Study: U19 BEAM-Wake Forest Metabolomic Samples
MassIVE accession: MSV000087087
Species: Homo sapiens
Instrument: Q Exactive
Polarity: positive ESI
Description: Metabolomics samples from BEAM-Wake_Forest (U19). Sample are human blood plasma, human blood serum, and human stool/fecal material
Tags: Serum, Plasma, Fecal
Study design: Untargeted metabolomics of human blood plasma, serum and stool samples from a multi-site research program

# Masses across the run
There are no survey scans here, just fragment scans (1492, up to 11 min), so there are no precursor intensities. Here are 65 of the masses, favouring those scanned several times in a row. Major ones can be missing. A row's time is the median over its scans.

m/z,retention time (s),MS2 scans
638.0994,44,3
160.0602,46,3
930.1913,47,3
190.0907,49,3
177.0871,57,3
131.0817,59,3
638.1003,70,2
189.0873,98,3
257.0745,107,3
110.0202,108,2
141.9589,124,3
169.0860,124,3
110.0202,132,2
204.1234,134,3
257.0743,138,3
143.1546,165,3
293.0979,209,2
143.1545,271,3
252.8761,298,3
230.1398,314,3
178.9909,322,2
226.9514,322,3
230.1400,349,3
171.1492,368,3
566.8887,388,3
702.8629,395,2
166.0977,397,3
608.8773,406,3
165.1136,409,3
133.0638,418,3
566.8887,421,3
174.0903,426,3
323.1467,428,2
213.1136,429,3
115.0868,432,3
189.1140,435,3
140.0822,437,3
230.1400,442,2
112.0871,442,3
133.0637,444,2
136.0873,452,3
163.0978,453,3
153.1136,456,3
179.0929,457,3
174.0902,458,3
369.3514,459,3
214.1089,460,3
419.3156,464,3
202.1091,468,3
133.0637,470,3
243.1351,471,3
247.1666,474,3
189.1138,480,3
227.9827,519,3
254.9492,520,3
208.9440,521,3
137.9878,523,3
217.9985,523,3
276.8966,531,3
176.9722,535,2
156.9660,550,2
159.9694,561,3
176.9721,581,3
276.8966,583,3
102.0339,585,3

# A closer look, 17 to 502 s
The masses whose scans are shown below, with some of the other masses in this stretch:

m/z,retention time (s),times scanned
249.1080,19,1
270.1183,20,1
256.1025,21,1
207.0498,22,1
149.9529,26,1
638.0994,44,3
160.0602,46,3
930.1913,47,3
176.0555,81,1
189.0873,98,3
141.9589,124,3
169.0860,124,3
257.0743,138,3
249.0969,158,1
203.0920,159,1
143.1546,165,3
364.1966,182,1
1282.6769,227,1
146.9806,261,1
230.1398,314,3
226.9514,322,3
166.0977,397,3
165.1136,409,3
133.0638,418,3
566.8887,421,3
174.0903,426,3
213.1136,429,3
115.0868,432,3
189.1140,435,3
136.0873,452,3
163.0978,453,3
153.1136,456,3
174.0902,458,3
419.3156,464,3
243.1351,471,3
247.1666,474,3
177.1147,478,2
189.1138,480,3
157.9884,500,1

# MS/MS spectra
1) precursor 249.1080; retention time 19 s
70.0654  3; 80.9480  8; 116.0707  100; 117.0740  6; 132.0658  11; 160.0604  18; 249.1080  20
Likely formula C9H16N2O6 ([M+H]+, ion C9H17N2O6+). Likely class: Carboxylic acids and derivatives.
Annotated peaks: 116.0707 = C5H10NO2+ | 132.0658 = C5H10NO3+ | 160.0604 = C6H10NO4+ (loss of C3H7NO2) | 249.1080 = C9H17N2O6+ precursor
Possible structures for C9H16N2O6 [M+H]+ (probability): 2-[2-[bis(carboxymethyl)amino]ethyl-methylamino]acetic acid, CN(CCN(CC(=O)O)CC(=O)O)CC(=O)O, p=49% | CC(NCCN(CC(=O)O)CC(=O)O)C(=O)O (in silico), p=6% | other, p=45%

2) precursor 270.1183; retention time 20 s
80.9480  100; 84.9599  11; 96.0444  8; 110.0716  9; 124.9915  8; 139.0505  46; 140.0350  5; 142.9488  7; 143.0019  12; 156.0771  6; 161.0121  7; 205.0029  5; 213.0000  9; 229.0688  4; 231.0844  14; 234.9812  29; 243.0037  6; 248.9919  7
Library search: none. Formula: undetermined. By mass alone: 156.0771 C6H10N3O2+, 139.0505 C6H7N2O2+, 110.0716 C5H8N3+.

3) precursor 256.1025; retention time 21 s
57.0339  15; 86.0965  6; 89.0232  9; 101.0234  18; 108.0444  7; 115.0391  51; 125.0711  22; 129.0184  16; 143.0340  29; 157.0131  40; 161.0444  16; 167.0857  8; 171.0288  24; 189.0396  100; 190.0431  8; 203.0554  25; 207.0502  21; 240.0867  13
Likely formula C8H14O8 ([M+NH4]+, ion C8H18NO8+).
Annotated peaks: 57.0339 = C3H5O+ | 89.0232 = C3H5O3+ | 101.0234 = C4H5O3+ | 115.0391 = C5H7O3+ | 129.0184 = C5H5O4+ | 143.0340 = C6H7O4+ | 157.0131 = C6H5O5+ | 161.0444 = C6H9O5+ | 171.0288 = C7H7O5+ | 189.0396 = C7H9O6+ | 203.0554 = C8H11O6+ (loss of 2 H2O + NH3) | 207.0502 = C7H11O7+
Possible structures for C8H14O8 [M+NH4]+ (probability): mucic acid dimethyl ester, COC(=O)C(O)C(O)C(O)C(O)C(=O)OC, p=14% | COC1(C(=O)O)OC(CO)C(O)C(O)C1O, p=3% | other, p=83%

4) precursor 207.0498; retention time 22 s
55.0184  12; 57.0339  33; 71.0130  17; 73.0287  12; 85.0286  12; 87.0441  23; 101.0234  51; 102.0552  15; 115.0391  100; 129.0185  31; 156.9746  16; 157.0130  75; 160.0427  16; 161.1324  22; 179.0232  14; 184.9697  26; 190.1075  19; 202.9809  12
The ion is C7H11O7+.
Annotated peaks: 55.0184 = C3H3O+ | 57.0339 = C3H5O+ | 71.0130 = C3H3O2+ | 73.0287 = C3H5O2+ | 85.0286 = C4H5O2+ | 87.0441 = C4H7O2+ | 101.0234 = C4H5O3+ | 115.0391 = C5H7O3+ (loss of C2H4O4) | 129.0185 = C5H5O4+ (loss of C2H6O3) | 157.0130 = C6H5O5+

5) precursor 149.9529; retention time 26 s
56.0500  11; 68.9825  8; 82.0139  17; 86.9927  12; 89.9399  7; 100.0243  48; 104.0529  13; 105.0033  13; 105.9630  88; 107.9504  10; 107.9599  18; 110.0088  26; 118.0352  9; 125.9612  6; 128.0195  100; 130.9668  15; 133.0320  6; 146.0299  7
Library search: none. Formula: undetermined. Mass differences fit CO2 to 105.9630.

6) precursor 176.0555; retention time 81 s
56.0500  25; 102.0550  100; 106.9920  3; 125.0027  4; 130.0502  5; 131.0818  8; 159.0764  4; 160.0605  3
The ion is C6H10NO5+. Likely class: Carboxylic acids and derivatives.
Annotated peaks: 56.0500 = C3H6N+ | 102.0550 = C4H8NO2+ (loss of C2H2O3) | 130.0502 = C5H8NO3+ (loss of CH2O2)

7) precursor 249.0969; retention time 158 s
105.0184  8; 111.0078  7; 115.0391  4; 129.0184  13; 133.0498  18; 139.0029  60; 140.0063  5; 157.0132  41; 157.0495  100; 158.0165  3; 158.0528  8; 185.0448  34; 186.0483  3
Likely formula C10H16O7 ([M+H]+, ion C10H17O7+). Likely class: Carboxylic acids and derivatives.
Annotated peaks: 105.0184 = C3H5O4+ | 111.0078 = C5H3O3+ | 115.0391 = C5H7O3+ | 129.0184 = C5H5O4+ | 133.0498 = C5H9O4+ | 157.0495 = C7H9O4+ (loss of C3H8O3) | 185.0448 = C8H9O5+

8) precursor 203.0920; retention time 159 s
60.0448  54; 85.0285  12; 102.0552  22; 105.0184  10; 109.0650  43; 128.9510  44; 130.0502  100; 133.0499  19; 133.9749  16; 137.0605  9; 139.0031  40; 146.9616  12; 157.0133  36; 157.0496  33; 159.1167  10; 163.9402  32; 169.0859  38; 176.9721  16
Tentative composition C9H15O5+. This ion alone may not settle the call. Some main peaks are unassigned, so the spectrum may be mixed.

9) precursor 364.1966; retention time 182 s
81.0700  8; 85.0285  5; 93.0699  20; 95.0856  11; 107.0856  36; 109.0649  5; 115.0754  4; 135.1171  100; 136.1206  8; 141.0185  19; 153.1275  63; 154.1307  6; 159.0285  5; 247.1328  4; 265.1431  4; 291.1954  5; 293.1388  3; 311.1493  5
Level 3: related to the [M+NH4]+ ion of 2-(hydroxymethyl)-6-[4-(hydroxymethyl)-1-propan-2-ylcyclohex-3-en-1-yl]oxyoxane-3,4,5-triol, CC(C)C1(OC2OC(CO)C(O)C(O)C2O)CC=C(CO)CC1, with +O -H2 (+13.9793 Da). (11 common, 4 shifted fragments) So [M+NH4]+ of C16H26O8. The link is tentative.
Annotated peaks: 81.0700 = C6H9+ | 85.0285 = C4H5O2+ | 93.0699 = C7H9+ | 95.0856 = C7H11+ | 107.0856 = C8H11+ | 109.0649 = C7H9O+ | 135.1171 = C10H15+ | 141.0185 = C6H5O4+ | 153.1275 = C10H17O+ | 159.0285 = C6H7O5+ | 311.1493 = C16H23O6+ (loss of 2 H2O + NH3)

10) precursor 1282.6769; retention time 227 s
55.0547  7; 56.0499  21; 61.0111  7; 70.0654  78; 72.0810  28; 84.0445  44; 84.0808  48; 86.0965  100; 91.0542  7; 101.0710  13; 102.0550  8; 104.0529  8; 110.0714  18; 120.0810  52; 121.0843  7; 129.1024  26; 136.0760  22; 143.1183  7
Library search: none. Formula: undetermined. By mass alone: 143.1183 C7H15N2O+, 136.0760 C8H10NO+, 129.1024 C6H13N2O+, 120.0810 C8H10N+, 110.0714 C5H8N3+, 102.0550 C4H8NO2+, 101.0710 C4H9N2O+, 91.0542 C7H7+, 86.0965 C5H12N+, 84.0808 C5H10N+, 84.0445 C4H6NO+, 72.0810 C4H10N+, 70.0654 C4H8N+, 56.0499 C3H6N+, 55.0547 C4H7+. Commonly read as 136.0760 (tyrosine immonium), 120.0810 (phenylalanine immonium), 110.0714 (histidine immonium), though other structures fit.

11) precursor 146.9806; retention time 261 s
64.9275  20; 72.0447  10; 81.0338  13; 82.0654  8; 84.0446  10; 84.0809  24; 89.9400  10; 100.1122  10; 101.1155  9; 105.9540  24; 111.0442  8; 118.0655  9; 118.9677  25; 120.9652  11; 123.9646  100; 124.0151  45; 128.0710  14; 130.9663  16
Likely inorganic or metal-containing ion. A better scan would help confirm this.

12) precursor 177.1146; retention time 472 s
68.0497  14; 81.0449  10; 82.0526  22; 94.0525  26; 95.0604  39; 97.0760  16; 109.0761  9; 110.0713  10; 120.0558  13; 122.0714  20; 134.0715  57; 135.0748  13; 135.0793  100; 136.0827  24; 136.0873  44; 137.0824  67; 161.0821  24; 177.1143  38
The ion is C9H13N4+.
Annotated peaks: 68.0497 = C4H6N+ | 81.0449 = C4H5N2+ (loss of C5H8N2) | 94.0525 = C5H6N2+• | 95.0604 = C5H7N2+ (loss of C4H6N2) | 97.0760 = C5H9N2+ (loss of C4H4N2) | 109.0761 = C6H9N2+ (loss of C3H4N2) | 110.0713 = C5H8N3+ (loss of C4H5N) | 120.0558 = C6H6N3+ (loss of C3H7N) | 122.0714 = C6H8N3+ (loss of C3H5N) | 134.0715 = C7H8N3+ (loss of C2H5N) | 135.0793 = C7H9N3+• | 136.0873 = C7H10N3+ (loss of C2H3N) | 137.0824 = C6H9N4+ (loss of C3H4) | 161.0821 = C8H9N4+ (loss of CH4) | 177.1143 = C9H13N4+ precursor

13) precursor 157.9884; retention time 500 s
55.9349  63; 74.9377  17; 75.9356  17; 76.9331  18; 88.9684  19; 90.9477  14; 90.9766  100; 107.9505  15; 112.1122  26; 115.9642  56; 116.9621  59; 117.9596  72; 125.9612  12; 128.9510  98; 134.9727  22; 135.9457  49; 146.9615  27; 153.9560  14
Likely inorganic or metal-containing ion.

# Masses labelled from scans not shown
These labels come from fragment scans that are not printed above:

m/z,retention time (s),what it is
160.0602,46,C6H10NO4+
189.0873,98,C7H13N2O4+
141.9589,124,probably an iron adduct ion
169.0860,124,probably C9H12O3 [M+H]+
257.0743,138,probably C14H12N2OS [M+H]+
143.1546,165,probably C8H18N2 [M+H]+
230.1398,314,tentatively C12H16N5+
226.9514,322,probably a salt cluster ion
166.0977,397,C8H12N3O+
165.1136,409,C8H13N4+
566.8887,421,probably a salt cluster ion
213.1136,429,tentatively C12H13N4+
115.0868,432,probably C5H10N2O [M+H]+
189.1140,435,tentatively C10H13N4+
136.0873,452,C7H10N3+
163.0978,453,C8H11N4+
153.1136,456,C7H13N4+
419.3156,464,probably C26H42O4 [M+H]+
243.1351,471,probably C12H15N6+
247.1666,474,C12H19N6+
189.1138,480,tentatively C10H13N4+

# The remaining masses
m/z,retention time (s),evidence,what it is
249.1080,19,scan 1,probably C9H16N2O6 [M+H]+
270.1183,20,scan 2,not assigned
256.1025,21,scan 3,probably C8H14O8 [M+NH4]+
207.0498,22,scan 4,C7H11O7+
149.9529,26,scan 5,not assigned
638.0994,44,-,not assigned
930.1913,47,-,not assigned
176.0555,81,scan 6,C6H10NO5+
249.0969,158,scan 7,probably C10H16O7 [M+H]+
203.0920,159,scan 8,tentatively C9H15O5+ (the spectrum may be mixed)
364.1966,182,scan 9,probably C16H26O8 [M+NH4]+
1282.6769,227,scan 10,not assigned
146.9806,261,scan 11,probably an inorganic or metal-containing ion
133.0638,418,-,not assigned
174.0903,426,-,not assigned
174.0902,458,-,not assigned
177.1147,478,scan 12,C9H13N4+
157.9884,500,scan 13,probably an inorganic or metal-containing ion